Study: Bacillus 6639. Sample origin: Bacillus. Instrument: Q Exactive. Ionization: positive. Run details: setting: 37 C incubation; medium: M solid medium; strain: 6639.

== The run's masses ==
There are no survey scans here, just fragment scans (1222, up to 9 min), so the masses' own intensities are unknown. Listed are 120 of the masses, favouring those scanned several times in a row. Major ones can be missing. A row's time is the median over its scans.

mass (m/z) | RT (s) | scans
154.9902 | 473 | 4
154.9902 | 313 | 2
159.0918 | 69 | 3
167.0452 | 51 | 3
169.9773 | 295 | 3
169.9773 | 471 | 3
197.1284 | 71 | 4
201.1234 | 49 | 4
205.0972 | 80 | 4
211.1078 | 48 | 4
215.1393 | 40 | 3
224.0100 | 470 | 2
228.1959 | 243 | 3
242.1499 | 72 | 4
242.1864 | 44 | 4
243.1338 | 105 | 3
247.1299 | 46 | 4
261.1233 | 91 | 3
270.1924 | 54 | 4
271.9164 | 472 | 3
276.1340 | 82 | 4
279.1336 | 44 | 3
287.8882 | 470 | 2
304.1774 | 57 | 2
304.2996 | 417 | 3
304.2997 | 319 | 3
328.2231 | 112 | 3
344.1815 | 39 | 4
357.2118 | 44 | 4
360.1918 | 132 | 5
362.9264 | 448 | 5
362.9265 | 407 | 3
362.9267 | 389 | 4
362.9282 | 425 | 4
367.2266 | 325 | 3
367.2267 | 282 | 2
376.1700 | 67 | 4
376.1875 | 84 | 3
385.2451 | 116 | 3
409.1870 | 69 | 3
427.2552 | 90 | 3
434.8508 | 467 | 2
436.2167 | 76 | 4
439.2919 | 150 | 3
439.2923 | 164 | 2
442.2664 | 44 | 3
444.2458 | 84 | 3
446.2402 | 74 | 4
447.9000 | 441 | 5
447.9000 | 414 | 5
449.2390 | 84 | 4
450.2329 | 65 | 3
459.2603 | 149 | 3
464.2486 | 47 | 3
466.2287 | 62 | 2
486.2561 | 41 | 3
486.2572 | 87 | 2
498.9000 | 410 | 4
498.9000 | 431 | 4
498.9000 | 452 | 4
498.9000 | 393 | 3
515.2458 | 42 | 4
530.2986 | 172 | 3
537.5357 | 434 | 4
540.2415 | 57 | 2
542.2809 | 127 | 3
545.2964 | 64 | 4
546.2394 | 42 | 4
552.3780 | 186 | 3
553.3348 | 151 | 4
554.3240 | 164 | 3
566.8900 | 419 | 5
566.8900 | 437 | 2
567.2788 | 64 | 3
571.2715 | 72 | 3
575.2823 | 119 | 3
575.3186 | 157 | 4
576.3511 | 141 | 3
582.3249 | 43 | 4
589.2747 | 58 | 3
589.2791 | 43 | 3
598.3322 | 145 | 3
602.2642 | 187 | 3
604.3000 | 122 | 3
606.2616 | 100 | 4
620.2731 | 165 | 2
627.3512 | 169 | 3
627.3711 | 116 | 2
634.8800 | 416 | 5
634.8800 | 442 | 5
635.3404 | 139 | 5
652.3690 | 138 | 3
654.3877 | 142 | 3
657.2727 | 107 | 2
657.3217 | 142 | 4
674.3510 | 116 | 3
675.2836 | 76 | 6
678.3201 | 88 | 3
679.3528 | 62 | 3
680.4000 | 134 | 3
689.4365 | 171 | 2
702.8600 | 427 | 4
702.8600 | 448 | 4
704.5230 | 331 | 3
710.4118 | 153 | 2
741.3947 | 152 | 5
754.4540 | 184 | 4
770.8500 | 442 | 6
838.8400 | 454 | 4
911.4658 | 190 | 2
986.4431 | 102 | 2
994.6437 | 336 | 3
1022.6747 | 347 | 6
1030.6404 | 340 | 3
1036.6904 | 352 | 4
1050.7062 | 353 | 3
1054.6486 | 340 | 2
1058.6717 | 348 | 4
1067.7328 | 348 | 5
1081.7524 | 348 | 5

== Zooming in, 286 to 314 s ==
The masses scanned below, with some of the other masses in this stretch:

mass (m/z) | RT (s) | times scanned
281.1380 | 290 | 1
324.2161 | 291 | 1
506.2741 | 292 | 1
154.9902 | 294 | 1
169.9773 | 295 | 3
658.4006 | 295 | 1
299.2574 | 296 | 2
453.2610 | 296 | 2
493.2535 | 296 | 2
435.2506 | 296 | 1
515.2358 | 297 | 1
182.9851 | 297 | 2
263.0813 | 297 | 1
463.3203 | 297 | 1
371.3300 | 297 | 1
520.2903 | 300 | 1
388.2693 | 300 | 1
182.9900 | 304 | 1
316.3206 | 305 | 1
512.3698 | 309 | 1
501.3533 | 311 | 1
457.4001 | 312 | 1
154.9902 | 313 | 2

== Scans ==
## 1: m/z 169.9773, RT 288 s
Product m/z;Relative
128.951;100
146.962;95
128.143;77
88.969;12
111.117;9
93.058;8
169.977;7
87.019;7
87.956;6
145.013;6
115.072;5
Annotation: Reads as inorganic or metal-containing ion. Estimated probability 0.80.

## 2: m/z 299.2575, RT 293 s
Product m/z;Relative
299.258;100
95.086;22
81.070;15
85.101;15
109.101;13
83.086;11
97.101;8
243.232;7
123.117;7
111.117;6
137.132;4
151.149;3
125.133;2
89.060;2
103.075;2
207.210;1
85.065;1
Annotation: A weak lead: MG 15:0, C18H36O4, [M+H-H2O]+. Estimated probability 0.63.
Peak assignments:
  81.070 C6H9+
  83.086 C6H11+
  85.101 C6H13+
  95.086 C7H11+
  97.101 C7H13+
  103.075 C5H11O2+
  109.101 C8H13+
  111.117 C8H15+
  123.117 C9H15+
  125.133 C9H17+
  137.132 C10H17+
  151.149 C11H19+
  207.210 C15H27+ (loss of C3H8O3)
  243.232 C15H31O2+ (loss of C3H4O)
  299.258 precursor

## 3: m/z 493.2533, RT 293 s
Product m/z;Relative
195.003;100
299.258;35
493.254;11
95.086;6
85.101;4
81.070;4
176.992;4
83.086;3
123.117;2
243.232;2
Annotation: [M+Na]+ of LPG 15:0, C21H43O9P. Estimated probability 0.91.
Peak assignments:
  85.101 C6H13+
  95.086 C7H11+
  195.003 C3H9NaO6P+
  299.258 C18H35O3+
  493.254 precursor

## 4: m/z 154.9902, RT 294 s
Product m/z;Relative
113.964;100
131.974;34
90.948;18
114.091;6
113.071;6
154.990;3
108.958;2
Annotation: Reads as inorganic or metal-containing ion. Estimated probability 0.80.

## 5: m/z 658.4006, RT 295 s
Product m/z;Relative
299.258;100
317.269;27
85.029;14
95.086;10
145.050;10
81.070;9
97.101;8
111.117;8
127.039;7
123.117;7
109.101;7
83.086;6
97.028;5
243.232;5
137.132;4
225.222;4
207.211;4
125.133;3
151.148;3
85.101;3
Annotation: Ion formula probably C30H60NO14+.
Peak assignments:
  81.070 C6H9+
  83.086 C6H11+
  85.029 C4H5O2+
  95.086 C7H11+
  97.028 C5H5O2+
  97.101 C7H13+
  109.101 C8H13+
  111.117 C8H15+
  123.117 C9H15+
  127.039 C6H7O3+
  137.132 C10H17+
  145.050 C6H9O4+
  207.211 C15H27+
  225.222 C15H29O+
  243.232 C15H31O2+
  299.258 C18H35O3+
  317.269 C18H37O4+

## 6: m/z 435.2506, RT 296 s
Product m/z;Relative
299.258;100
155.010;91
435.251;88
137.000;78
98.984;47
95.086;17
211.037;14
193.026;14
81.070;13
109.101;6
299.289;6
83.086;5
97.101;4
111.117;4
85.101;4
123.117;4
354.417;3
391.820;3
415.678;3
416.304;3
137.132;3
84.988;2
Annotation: A weak lead: LPG 15:0, C21H43O9P, [M+H-2H2O]+. Estimated probability 0.62.
Peak assignments:
  81.070 C6H9+
  83.086 C6H11+
  95.086 C7H11+
  97.101 C7H13+
  98.984 H4O4P+
  109.101 C8H13+
  137.000 C3H6O4P+
  155.010 C3H8O5P+
  193.026 C6H10O5P+
  211.037 C6H12O6P+
  299.258 C18H35O3+
  435.251 precursor

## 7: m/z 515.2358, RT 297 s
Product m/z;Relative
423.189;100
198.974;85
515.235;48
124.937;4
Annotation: Comes out with scan 3, and the two masses fit one molecule, C21H43O9P, as [M+Na]+ there and [M+2Na-H]+ here. From this scan alone: Ion formula probably C27H41NaO4PS+. This scan alone may not settle the call. Estimated probability 0.86.

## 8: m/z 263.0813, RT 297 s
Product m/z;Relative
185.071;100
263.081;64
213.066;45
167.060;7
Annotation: Composition C16H11N2O2+; not identified further.

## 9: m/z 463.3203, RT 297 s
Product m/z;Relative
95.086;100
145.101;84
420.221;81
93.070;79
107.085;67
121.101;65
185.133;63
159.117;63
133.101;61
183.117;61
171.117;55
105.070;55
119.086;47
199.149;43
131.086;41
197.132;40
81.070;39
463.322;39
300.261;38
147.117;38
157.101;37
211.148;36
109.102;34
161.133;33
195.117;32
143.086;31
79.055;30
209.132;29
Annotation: Ion formula probably C31H43O3+. Estimated probability 0.81.
Peak assignments:
  79.055 C6H7+
  81.070 C6H9+
  93.070 C7H9+
  95.086 C7H11+
  105.070 C8H9+
  107.085 C8H11+
  109.102 C8H13+
  119.086 C9H11+
  121.101 C9H13+
  131.086 C10H11+
  133.101 C10H13+
  143.086 C11H11+
  145.101 C11H13+
  147.117 C11H15+
  157.101 C12H13+
  159.117 C12H15+
  161.133 C12H17+
  171.117 C13H15+
  183.117 C14H15+
  185.133 C14H17+
  195.117 C15H15+
  197.132 C15H17+
  199.149 C15H19+
  209.132 C16H17+
  211.148 C16H19+
  463.322 precursor

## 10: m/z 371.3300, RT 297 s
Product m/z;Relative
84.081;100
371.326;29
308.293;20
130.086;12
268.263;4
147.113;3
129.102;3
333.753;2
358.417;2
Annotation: Low-mass fragments fit 130.086 C6H12NO2+, 84.081 C5H10N+.

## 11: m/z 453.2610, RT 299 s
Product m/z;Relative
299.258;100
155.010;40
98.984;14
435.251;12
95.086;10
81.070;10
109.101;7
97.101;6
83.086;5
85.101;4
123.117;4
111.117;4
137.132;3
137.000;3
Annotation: Elutes with scan 6, and together they fit one molecule, C21H43O9P, as [M+H-2H2O]+ there and [M+H-H2O]+ here. The ion is then C21H42O8P+.
Peak assignments:
  81.070 C6H9+
  83.086 C6H11+
  85.101 C6H13+
  95.086 C7H11+
  97.101 C7H13+
  98.984 H4O4P+
  109.101 C8H13+
  123.117 C9H15+
  155.010 C3H8O5P+
  299.258 C18H35O3+
  435.251 C21H40O7P+ (loss of H2O)

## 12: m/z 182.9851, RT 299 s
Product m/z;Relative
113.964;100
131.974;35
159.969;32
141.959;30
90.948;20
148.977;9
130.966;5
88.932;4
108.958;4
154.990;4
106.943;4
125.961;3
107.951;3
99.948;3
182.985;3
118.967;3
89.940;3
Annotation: Reads as inorganic or metal-containing ion. Estimated probability 0.80.

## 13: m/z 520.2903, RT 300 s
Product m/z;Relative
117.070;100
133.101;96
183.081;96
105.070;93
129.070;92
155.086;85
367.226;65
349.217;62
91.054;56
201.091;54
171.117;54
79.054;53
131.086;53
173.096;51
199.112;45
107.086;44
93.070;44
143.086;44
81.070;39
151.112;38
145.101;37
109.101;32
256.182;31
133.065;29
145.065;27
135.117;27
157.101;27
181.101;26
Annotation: C28H42NO8+; most likely C28H38O8 as [M+NH4]+. No structure assigned. Estimated probability 0.99.
Chance of each structure for C28H38O8 [M+NH4]+:
  7-O-succinyl macrolactin A, CC1CCCC=CC=CC(O)CC(O)CC=CC=CC(OC(=O)CCC(=O)O)CC=CC=CC(=O)O1 0.41
  other 0.59
Peak assignments:
  79.054 C6H7+
  81.070 C6H9+
  91.054 C7H7+
  93.070 C7H9+
  105.070 C8H9+
  107.086 C8H11+
  109.101 C8H13+
  117.070 C9H9+
  129.070 C10H9+
  131.086 C10H11+
  133.065 C9H9O+
  133.101 C10H13+
  135.117 C10H15+
  143.086 C11H11+
  145.065 C10H9O+
  145.101 C11H13+
  151.112 C10H15O+
  155.086 C12H11+
  157.101 C12H13+
  171.117 C13H15+
  173.096 C12H13O+
  181.101 C14H13+
  183.081 C13H11O+
  199.112 C14H15O+
  201.091 C13H13O2+
  256.182 C18H24O+•
  367.226 C24H31O3+

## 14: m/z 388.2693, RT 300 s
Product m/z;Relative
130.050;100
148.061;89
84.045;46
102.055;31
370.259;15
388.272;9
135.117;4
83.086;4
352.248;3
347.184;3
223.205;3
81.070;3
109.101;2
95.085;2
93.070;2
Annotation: C20H38NO6+; most likely C20H37NO6 as [M+H]+. No structure assigned. Estimated probability 0.99. Likely class: Carboxylic acids and derivatives.
Peak assignments:
  84.045 C4H6NO+
  102.055 C4H8NO2+
  130.050 C5H8NO3+
  148.061 C5H10NO4+
  370.259 C20H36NO5+ (loss of H2O)
  388.272 precursor

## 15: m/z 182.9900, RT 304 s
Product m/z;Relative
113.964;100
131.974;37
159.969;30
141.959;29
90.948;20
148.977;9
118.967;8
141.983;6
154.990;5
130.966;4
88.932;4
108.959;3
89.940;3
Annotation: Reads as inorganic or metal-containing ion. Estimated probability 0.80.

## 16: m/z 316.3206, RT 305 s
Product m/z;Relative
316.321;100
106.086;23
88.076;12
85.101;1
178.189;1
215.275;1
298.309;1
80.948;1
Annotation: Composition C19H42NO2+; not identified further. Estimated probability 1.00.
Peak assignments:
  85.101 C6H13+
  316.321 precursor

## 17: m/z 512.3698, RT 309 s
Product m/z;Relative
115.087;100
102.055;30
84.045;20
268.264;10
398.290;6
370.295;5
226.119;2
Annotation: C27H50N3O6+; most likely C27H49N3O6 as [M+H]+. No structure assigned. Estimated probability 0.92. Likely class: Carboxylic acids and derivatives.
Chance of each structure for C27H49N3O6 [M+H]+:
  CCCCCCCCCCCCCCC(O)CC(=O)NC(CCC(=O)O)C(=O)N1CCCC1C(N)=O (in silico) 0.06
  CCCCCCCCCCCCCCC(O)CC(=O)NC(CCC(=O)O)C(=O)NC1CCCNC1=O (in silico) 0.04
  other 0.90
Peak assignments:
  84.045 C4H6NO+
  102.055 C4H8NO2+
  115.087 C5H11N2O+
  268.264 C17H34NO+
  370.295 C21H40NO4+
  398.290 C22H40NO5+

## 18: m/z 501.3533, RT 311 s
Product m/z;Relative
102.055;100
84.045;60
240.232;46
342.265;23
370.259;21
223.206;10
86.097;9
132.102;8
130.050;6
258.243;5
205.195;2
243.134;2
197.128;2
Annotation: C26H49N2O7+; most likely C26H48N2O7 as [M+H]+. No structure assigned. Estimated probability 1.00.
Peak assignments:
  84.045 C4H6NO+
  86.097 C5H12N+
  102.055 C4H8NO2+
  130.050 C5H8NO3+
  132.102 C6H14NO2+
  223.206 C15H27O+
  240.232 C15H30NO+
  258.243 C15H32NO2+
  342.265 C19H36NO4+
  370.259 C20H36NO5+

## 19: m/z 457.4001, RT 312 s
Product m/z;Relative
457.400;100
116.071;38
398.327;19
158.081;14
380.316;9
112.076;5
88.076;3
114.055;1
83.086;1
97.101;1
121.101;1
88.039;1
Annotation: Composition C26H53N2O4+; not identified further. Estimated probability 0.99.
Peak assignments:
  88.076 C4H10NO+
  112.076 C6H10NO+
  116.071 C5H10NO2+
  158.081 C7H12NO3+
  380.316 C23H42NO3+
  398.327 C23H44NO4+ (loss of C3H9N)
  457.400 precursor

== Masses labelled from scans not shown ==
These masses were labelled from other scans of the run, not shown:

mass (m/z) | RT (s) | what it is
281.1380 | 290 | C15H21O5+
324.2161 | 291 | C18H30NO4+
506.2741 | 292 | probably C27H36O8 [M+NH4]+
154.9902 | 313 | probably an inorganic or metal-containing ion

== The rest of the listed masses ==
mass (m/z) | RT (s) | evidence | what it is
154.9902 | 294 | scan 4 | probably an inorganic or metal-containing ion
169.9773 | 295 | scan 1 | probably an inorganic or metal-containing ion
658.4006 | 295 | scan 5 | tentatively C30H60NO14+
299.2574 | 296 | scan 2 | tentatively MG 15:0, C18H36O4 [M+H-H2O]+
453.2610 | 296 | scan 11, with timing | probably [M+H-H2O]+ of the molecule that gives 435.2506 (tentatively LPG 15:0)
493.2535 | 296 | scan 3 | LPG 15:0, C21H43O9P [M+Na]+
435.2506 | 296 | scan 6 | tentatively LPG 15:0, C21H43O9P [M+H-2H2O]+
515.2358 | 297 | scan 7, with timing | tentatively C27H41NaO4PS+, though it may just be [M+2Na-H]+ of the molecule that gives 493.2535 (LPG 15:0)
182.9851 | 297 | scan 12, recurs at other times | probably an inorganic or metal-containing ion (perhaps background, or a peak's tail)
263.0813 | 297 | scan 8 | probably C16H11N2O2+
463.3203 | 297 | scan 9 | tentatively C31H43O3+
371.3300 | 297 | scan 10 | unlabelled
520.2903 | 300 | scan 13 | probably C28H38O8 [M+NH4]+
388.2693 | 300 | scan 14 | probably C20H37NO6 [M+H]+
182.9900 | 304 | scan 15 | probably an inorganic or metal-containing ion
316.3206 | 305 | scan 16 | C19H42NO2+
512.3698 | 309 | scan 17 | probably C27H49N3O6 [M+H]+
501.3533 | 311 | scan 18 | probably C26H48N2O7 [M+H]+
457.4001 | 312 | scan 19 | C26H53N2O4+

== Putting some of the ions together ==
- At 296 s, 2 masses probably come from one molecule, tentatively LPG 15:0 (C21H43O9P): 435.2506 [M+H-2H2O]+ and 453.2610 [M+H-H2O]+.